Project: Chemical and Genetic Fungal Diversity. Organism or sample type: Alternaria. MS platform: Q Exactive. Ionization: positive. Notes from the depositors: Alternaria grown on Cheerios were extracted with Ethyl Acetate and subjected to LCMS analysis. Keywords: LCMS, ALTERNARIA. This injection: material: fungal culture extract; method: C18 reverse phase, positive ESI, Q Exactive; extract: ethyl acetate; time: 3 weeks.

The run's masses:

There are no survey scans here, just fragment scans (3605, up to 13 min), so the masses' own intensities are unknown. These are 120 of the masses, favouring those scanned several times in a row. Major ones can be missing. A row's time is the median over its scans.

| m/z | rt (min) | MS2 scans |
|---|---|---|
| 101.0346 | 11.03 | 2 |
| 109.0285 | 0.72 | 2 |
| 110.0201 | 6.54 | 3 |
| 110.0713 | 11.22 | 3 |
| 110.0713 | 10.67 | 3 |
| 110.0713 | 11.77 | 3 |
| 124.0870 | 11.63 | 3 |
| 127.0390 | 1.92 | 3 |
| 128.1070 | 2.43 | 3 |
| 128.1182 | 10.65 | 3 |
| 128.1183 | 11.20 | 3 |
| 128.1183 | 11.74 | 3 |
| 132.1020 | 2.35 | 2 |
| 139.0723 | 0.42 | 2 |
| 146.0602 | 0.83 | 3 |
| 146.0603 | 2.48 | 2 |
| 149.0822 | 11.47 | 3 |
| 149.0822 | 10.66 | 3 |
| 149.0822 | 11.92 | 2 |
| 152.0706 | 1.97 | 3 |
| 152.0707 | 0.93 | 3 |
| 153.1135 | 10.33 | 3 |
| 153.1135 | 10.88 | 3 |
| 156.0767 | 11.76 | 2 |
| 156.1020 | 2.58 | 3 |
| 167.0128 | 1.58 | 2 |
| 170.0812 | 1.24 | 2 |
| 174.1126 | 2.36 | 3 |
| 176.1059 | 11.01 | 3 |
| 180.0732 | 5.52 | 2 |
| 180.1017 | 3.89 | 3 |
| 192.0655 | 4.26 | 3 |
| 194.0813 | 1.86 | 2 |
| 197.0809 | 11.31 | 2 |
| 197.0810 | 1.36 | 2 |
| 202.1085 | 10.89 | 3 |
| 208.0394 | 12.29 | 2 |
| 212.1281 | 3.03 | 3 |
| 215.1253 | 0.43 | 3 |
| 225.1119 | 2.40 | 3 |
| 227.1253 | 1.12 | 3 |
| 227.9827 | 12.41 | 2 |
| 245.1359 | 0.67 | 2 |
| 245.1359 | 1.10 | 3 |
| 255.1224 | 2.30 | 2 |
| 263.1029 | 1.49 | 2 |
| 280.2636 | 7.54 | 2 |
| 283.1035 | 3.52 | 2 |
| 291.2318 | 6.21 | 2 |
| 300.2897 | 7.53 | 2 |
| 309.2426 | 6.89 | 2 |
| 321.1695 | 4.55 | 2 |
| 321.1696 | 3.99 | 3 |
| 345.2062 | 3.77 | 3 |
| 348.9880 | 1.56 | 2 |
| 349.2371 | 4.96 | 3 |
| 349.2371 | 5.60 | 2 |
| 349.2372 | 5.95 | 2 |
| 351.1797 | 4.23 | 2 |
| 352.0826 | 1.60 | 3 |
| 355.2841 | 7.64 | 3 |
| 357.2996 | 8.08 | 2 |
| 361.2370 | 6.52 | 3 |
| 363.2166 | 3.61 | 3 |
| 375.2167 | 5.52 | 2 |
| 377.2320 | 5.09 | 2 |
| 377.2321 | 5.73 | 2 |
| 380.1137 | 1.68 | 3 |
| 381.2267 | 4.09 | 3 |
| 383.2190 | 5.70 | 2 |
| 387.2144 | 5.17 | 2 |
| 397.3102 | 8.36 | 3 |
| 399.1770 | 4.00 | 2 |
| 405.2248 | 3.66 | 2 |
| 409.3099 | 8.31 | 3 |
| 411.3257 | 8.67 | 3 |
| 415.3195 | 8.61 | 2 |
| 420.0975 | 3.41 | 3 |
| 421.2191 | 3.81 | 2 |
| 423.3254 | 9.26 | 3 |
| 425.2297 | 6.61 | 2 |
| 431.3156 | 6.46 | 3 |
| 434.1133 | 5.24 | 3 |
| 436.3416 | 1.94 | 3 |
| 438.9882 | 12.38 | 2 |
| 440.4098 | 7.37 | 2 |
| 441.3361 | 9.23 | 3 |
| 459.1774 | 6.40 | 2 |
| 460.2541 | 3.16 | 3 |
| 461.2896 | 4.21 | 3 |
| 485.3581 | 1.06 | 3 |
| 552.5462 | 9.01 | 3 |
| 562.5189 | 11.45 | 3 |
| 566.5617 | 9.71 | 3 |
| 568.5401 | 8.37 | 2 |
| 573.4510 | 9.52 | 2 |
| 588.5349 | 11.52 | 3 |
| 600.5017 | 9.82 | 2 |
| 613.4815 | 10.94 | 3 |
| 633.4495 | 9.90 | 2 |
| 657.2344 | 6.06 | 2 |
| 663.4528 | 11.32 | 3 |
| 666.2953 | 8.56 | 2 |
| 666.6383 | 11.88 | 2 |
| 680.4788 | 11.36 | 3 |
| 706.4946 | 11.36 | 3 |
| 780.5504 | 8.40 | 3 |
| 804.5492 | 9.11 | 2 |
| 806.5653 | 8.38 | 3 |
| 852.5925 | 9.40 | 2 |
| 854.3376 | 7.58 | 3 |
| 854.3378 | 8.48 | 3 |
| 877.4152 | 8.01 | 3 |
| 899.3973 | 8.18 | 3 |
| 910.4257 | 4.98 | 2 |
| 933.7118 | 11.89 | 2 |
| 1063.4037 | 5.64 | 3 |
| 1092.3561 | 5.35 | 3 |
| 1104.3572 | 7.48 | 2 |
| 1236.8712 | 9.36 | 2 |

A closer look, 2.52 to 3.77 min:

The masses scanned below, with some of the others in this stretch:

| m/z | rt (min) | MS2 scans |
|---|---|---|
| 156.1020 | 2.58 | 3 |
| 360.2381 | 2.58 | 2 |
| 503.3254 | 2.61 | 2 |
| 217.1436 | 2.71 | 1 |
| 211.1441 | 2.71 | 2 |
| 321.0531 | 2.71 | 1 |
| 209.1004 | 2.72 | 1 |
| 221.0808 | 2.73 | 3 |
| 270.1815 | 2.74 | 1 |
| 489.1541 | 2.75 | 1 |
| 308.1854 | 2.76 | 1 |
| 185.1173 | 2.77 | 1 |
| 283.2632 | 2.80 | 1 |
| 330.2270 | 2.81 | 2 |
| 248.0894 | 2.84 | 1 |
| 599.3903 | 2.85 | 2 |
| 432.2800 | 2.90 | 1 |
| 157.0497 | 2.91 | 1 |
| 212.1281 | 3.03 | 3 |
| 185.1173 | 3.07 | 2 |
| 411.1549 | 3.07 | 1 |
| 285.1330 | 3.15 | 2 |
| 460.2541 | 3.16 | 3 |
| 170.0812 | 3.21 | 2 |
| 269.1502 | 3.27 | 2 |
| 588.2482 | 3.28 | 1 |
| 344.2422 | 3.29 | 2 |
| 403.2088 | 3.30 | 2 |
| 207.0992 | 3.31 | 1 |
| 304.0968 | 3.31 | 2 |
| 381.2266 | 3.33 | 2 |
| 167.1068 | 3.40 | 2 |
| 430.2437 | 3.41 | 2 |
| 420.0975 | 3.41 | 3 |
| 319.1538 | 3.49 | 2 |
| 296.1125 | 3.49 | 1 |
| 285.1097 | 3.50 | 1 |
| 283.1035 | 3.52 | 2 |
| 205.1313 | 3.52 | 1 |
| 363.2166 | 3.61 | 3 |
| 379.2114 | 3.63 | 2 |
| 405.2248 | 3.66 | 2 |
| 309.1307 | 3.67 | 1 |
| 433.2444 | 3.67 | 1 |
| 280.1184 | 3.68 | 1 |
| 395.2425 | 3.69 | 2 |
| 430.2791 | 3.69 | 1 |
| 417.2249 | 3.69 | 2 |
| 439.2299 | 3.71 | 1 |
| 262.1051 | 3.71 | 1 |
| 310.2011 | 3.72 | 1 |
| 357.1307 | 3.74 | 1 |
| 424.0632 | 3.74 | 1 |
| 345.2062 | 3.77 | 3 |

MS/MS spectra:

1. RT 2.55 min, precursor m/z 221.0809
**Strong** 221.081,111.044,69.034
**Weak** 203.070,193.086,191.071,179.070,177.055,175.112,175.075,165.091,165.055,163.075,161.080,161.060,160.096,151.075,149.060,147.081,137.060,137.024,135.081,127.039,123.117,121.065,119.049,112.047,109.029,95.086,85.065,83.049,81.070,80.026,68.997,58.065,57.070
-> The ion is C12H13O4+.
Assigned peaks: 69.034 C4H5O+; 83.049 C5H7O+; 111.044 C6H7O2+; 137.024 C7H5O3+ loss of C5H8O; 165.055 C9H9O3+ loss of C3H4O; 175.075 C11H11O2+ loss of CH2O2; 177.055 C10H9O3+ loss of C2H4O; 179.070 C10H11O3+ loss of C2H2O; 191.071 C11H11O3+ loss of CH2O; 193.086 C11H13O3+ loss of CO; 203.070 C12H11O3+ loss of H2O; 221.081 C12H13O4+ precursor

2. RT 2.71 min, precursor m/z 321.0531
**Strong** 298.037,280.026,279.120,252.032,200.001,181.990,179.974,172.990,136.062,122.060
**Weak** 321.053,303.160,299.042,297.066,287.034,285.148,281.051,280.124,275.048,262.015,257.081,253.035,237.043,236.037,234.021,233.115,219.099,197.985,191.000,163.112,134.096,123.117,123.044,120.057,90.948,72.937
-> Likely iron adduct ion: FeC13H17N2O4+.

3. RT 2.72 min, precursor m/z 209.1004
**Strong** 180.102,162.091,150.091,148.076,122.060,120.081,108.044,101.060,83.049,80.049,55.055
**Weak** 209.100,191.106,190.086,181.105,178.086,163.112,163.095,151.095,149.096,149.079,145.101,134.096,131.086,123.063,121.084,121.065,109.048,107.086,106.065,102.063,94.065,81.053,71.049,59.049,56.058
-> The ion is C11H14NO3+. The selected precursor is its M+1 isotope peak.

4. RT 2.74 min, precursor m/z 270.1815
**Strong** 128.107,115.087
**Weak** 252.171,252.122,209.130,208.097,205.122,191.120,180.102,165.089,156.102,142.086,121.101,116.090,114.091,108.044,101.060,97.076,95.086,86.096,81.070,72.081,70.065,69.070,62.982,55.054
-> C13H24N3O3+; most likely C13H23N3O3 as [M+H]+. No structure assigned.
Assigned peaks: 70.065 C4H8N+; 86.096 C5H12N+; 114.091 C6H12NO+; 115.087 C5H11N2O+; 128.107 C7H14NO+; 180.102 C10H14NO2+ loss of C3H10N2O

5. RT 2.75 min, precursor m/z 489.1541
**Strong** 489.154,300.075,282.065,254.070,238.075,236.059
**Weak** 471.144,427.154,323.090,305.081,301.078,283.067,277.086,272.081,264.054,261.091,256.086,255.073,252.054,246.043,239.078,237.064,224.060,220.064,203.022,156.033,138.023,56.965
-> Formula candidates: C20H29N2O10S+, score 0.13. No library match.

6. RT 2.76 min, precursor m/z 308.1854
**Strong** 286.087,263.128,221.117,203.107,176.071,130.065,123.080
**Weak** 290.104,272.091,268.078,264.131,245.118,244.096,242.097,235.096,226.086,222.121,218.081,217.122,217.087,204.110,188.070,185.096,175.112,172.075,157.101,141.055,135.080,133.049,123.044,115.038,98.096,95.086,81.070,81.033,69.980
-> Ion formula probably C17H26NO4+.
Assigned peaks: 81.070 C6H9+; 123.044 C7H7O2+; 123.080 C8H11O+; 175.112 C12H15O+; 176.071 C10H10NO2+; 203.107 C13H15O2+; 217.122 C14H17O2+ loss of C3H9NO2; 221.117 C13H17O3+ loss of C4H9NO; 235.096 C13H15O4+ loss of C4H11N; 245.118 C15H17O3+; 263.128 C15H19O4+ loss of C2H7N

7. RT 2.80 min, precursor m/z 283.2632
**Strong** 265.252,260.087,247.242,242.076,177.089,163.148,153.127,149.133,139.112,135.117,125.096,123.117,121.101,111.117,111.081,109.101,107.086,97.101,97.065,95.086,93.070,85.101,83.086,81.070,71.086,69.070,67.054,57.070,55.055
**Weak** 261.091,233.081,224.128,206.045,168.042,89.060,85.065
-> The ion is C18H35O2+.
Assigned peaks: 55.055 C4H7+; 57.070 C4H9+; 67.054 C5H7+; 69.070 C5H9+; 71.086 C5H11+; 81.070 C6H9+; 83.086 C6H11+; 85.065 C5H9O+; 85.101 C6H13+; 93.070 C7H9+; 95.086 C7H11+; 97.065 C6H9O+; 97.101 C7H13+; 107.086 C8H11+; 109.101 C8H13+; 111.081 C7H11O+; 111.117 C8H15+; 123.117 C9H15+; 125.096 C8H13O+; 135.117 C10H15+; 139.112 C9H15O+; 149.133 C11H17+; 153.127 C10H17O+; 247.242 C18H31+ loss of 2 H2O; 265.252 C18H33O+ loss of H2O

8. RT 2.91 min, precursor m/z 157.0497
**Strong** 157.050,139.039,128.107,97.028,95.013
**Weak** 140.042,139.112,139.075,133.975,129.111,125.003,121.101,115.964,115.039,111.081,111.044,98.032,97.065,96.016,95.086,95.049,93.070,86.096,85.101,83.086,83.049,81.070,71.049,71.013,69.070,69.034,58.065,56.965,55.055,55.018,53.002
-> Mass differences fit H2O to 139.039, C2H2O to 115.039, C2H4O2 to 97.028. By mass alone: 139.039 C7H7O3+, 115.039 C5H7O3+, 97.065 C6H9O+, 97.028 C5H5O2+, 95.049 C6H7O+, 95.013 C5H3O2+, 71.049 C4H7O+, 69.070 C5H9+, 55.055 C4H7+. No confident formula. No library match.

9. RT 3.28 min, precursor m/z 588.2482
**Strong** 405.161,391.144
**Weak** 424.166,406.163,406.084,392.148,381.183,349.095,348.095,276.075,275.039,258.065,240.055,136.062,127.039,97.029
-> By mass alone: 136.062 C5H6N5+, 97.029 C5H5O2+. Formula candidates: C28H38N5O7S+, score 0.10. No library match.

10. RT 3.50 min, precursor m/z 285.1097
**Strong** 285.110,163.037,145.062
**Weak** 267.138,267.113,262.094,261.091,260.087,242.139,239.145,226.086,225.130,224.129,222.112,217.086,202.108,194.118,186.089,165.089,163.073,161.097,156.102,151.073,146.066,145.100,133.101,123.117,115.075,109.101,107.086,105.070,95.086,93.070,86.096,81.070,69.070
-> Ion formula probably C15H18NaO4+.
Assigned peaks: 145.062 C8H10NaO+; 163.037 C7H8NaO3+; 285.110 C15H18NaO4+ precursor

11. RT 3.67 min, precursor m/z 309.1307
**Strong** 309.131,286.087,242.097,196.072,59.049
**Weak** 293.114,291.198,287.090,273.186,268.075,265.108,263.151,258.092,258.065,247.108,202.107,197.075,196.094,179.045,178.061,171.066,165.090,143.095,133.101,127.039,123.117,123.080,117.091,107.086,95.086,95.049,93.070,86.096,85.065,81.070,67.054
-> Ion formula probably C14H22NaO6+. Another ion of the same compound would help confirm this.

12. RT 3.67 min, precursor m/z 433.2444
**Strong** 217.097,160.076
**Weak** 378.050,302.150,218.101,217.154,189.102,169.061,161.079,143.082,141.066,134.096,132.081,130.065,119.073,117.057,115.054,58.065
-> Ion formula probably C22H33N4O5+.
Candidates for C22H32N4O5 [M+H]+, with the chance of each: CC(C)CC1NC(=O)C(C)N(C)C(=O)CNC(=O)C(C(O)c2ccccc2)N(C)C1=O (22%); not listed (78%)
Assigned peaks: 58.065 C3H8N+; 132.081 C9H10N+; 134.096 C9H12N+; 160.076 C10H10NO+; 169.061 C7H9N2O3+; 217.097 C12H13N2O2+; 302.150 C16H20N3O3+

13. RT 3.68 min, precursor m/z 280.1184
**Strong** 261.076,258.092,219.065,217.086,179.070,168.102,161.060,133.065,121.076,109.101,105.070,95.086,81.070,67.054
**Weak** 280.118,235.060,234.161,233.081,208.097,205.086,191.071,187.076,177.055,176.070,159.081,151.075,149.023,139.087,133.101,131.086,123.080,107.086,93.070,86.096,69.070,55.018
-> Ion formula probably C14H18NO5+.
Candidates for C14H17NO5 [M+H]+, with the chance of each: C=C1C(O)C2(C(=O)N1OC)C(=CCC)C=CC(=O)C2O (29%); CCC=C1C=CC(=O)C(O)C12C(=O)N(OC)C1(C)OC21 (9%); not listed (62%)
Assigned peaks: 55.018 C3H3O+; 67.054 C5H7+; 69.070 C5H9+; 81.070 C6H9+; 86.096 C5H12N+; 93.070 C7H9+; 95.086 C7H11+; 105.070 C8H9+; 107.086 C8H11+; 109.101 C8H13+; 131.086 C10H11+; 133.065 C9H9O+; 133.101 C10H13+; 149.023 C8H5O3+; 151.075 C9H11O2+; 159.081 C11H11O+; 161.060 C10H9O2+; 168.102 C9H14NO2+; 176.070 C10H10NO2+; 177.055 C10H9O3+; 179.070 C10H11O3+; 187.076 C12H11O2+ loss of C2H7NO3; 191.071 C11H11O3+ loss of C3H7NO2; 205.086 C12H13O3+ loss of C2H5NO2; 208.097 C11H14NO3+ loss of C3H4O2; 217.086 C13H13O3+ loss of CH5NO2; 219.065 C12H11O4+ loss of C2H7NO; 233.081 C13H13O4+ loss of CH5NO; 235.060 C12H11O5+ loss of C2H7N; 280.118 C14H18NO5+ precursor

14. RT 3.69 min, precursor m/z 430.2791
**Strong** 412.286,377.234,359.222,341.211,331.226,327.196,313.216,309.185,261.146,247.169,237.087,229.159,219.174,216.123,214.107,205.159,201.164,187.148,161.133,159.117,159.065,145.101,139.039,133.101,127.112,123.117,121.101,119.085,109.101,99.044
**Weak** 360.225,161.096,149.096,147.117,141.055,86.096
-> Ion formula probably C22H40NO7+.
Assigned peaks: 99.044 C5H7O2+; 109.101 C8H13+; 119.085 C9H11+; 123.117 C9H15+; 127.112 C8H15O+; 133.101 C10H13+; 139.039 C7H7O3+; 141.055 C7H9O3+; 145.101 C11H13+; 147.117 C11H15+; 149.096 C10H13O+; 159.065 C7H11O4+; 159.117 C12H15+; 161.096 C11H13O+; 161.133 C12H17+; 187.148 C14H19+; 201.164 C15H21+; 205.159 C14H21O+; 214.107 C10H16NO4+; 216.123 C10H18NO4+; 219.174 C15H23O+; 229.159 C16H21O+; 313.216 C21H29O2+; 327.196 C21H27O3+; 331.226 C21H31O3+; 341.211 C22H29O3+; 359.222 C22H31O4+

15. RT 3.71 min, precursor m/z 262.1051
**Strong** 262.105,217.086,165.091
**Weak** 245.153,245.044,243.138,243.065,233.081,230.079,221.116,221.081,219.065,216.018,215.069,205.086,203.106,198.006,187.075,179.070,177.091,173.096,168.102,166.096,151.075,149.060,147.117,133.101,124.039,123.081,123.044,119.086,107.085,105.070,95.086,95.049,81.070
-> C12H17NNaO4+; most likely C12H17NO4 as [M+Na]+. No structure assigned. A better scan would help confirm this.
Candidates for C12H17NO4 [M+Na]+, with the chance of each: Dihydroisoflavipucine, Cc1cc2c(c(=O)[nH]1)OC(C(O)CC(C)C)O2 (14%); not listed (86%)
Assigned peaks: 81.070 C6H9+; 95.049 C6H7O+; 95.086 C7H11+; 105.070 C8H9+; 107.085 C8H11+; 119.086 C9H11+; 123.044 C7H7O2+; 123.081 C8H11O+; 124.039 C6H6NO2+; 133.101 C10H13+; 147.117 C11H15+; 149.060 C9H9O2+; 151.075 C9H11O2+; 165.091 C10H13O2+ loss of C2H4NNaO2; 168.102 C9H14NO2+ loss of C3H3NaO2; 173.096 C12H13O+; 177.091 C11H13O2+ loss of CH4NNaO2; 179.070 C10H11O3+ loss of C2H6NNaO; 187.075 C12H11O2+; 205.086 C12H13O3+; 221.081 C12H13O4+; 230.079 C11H13NNaO3+ loss of CH4O; 262.105 C12H17NNaO4+ precursor

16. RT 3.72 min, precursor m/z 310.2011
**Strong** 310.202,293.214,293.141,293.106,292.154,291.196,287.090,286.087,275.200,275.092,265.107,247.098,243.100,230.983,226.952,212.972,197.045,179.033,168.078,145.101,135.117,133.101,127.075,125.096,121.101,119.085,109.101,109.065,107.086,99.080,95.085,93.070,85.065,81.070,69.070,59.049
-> C17H28NO4+; most likely C17H24O4 as [M+NH4]+. No structure assigned.

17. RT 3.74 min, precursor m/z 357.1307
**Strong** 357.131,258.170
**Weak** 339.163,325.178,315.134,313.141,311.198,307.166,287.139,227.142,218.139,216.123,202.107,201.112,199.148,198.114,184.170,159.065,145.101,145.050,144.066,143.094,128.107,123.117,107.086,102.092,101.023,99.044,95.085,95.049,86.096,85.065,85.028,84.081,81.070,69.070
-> C18H22NaO6+; most likely C18H22O6 as [M+Na]+. No structure assigned.

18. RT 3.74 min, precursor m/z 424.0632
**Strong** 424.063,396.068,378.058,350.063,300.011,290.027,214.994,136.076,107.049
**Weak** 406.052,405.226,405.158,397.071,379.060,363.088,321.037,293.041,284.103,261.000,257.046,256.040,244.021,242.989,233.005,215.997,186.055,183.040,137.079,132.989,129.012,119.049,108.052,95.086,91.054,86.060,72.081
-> C17H18N3O6S2+; most likely C17H17N3O6S2 as [M+H]+. No structure assigned.
Assigned peaks: 86.060 C4H8NO+; 107.049 C7H7O+; 136.076 C8H10NO+; 183.040 C7H7N2O4+; 284.103 C15H14N3O3+; 290.027 C9H12N3O4S2+; 300.011 C10H10N3O4S2+; 321.037 C14H13N2O3S2+; 350.063 C15H16N3O3S2+ loss of C2H2O3; 378.058 C16H16N3O4S2+ loss of CH2O2; 396.068 C16H18N3O5S2+ loss of CO; 406.052 C17H16N3O5S2+ loss of H2O; 424.063 C17H18N3O6S2+ precursor

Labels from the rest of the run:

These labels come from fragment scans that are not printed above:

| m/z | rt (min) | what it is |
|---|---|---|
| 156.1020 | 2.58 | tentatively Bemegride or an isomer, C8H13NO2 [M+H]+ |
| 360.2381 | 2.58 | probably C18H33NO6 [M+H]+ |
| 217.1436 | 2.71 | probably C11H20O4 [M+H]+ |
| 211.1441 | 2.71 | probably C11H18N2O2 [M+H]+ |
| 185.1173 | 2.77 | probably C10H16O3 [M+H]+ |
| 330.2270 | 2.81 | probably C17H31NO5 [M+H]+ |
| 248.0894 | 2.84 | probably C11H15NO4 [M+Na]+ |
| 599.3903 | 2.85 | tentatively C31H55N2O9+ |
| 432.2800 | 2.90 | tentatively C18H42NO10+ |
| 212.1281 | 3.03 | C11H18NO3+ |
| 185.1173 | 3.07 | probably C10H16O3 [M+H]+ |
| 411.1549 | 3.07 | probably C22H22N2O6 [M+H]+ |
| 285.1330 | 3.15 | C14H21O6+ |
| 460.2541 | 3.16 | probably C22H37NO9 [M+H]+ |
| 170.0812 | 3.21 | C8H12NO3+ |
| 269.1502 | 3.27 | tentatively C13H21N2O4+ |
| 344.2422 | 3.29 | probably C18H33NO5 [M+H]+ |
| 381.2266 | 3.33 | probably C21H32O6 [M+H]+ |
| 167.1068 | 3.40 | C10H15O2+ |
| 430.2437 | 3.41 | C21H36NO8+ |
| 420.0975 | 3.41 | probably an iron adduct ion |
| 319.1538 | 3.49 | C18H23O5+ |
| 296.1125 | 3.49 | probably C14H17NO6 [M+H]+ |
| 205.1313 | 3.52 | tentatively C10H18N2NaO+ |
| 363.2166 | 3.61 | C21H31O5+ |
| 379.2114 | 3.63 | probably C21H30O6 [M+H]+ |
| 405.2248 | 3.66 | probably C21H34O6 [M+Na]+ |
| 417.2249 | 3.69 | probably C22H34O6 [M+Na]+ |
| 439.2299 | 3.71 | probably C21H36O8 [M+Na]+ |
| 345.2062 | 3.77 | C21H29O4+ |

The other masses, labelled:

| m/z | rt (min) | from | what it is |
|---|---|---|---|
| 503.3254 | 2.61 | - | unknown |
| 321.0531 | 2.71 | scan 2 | probably an iron adduct ion |
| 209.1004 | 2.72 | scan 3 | perhaps an isotope peak of C11H14NO3+ |
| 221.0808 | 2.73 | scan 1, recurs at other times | C12H13O4+ (perhaps background, or a peak's tail) |
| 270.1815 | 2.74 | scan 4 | probably C13H23N3O3 [M+H]+ |
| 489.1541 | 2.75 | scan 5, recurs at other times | unknown (perhaps background, or a peak's tail) |
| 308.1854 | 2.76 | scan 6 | tentatively C17H26NO4+ |
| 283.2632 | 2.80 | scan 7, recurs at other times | C18H35O2+ (perhaps background, or a peak's tail) |
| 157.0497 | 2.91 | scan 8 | unknown |
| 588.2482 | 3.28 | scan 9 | unknown |
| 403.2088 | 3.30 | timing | probably [M+Na]+ of the molecule that gives 381.2266 (C21H32O6) |
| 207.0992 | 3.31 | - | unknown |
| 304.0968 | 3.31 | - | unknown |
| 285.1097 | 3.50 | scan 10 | tentatively C15H18NaO4+ |
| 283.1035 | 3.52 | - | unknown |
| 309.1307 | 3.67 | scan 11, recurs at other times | tentatively C14H22NaO6+ (perhaps background, or a peak's tail) |
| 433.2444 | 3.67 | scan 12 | tentatively C22H33N4O5+ |
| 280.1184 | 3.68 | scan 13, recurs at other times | tentatively C14H18NO5+ (perhaps background, or a peak's tail) |
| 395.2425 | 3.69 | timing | probably [M+H]+ of the molecule that gives 417.2249 (C22H34O6) |
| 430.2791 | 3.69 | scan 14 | tentatively C22H40NO7+ |
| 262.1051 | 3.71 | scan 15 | probably C12H17NO4 [M+Na]+ |
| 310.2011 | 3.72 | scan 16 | probably C17H24O4 [M+NH4]+ |
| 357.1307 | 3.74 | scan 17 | probably C18H22O6 [M+Na]+ |
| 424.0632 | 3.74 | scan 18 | probably C17H17N3O6S2 [M+H]+ |

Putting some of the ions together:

- At 3.33 min, 2 masses probably come from one molecule, C21H32O6: 381.2266 [M+H]+ and 403.2088 [M+Na]+.
- At 3.69 min, 2 masses probably come from one molecule, C22H34O6: 417.2249 [M+Na]+ and 395.2425 [M+H]+.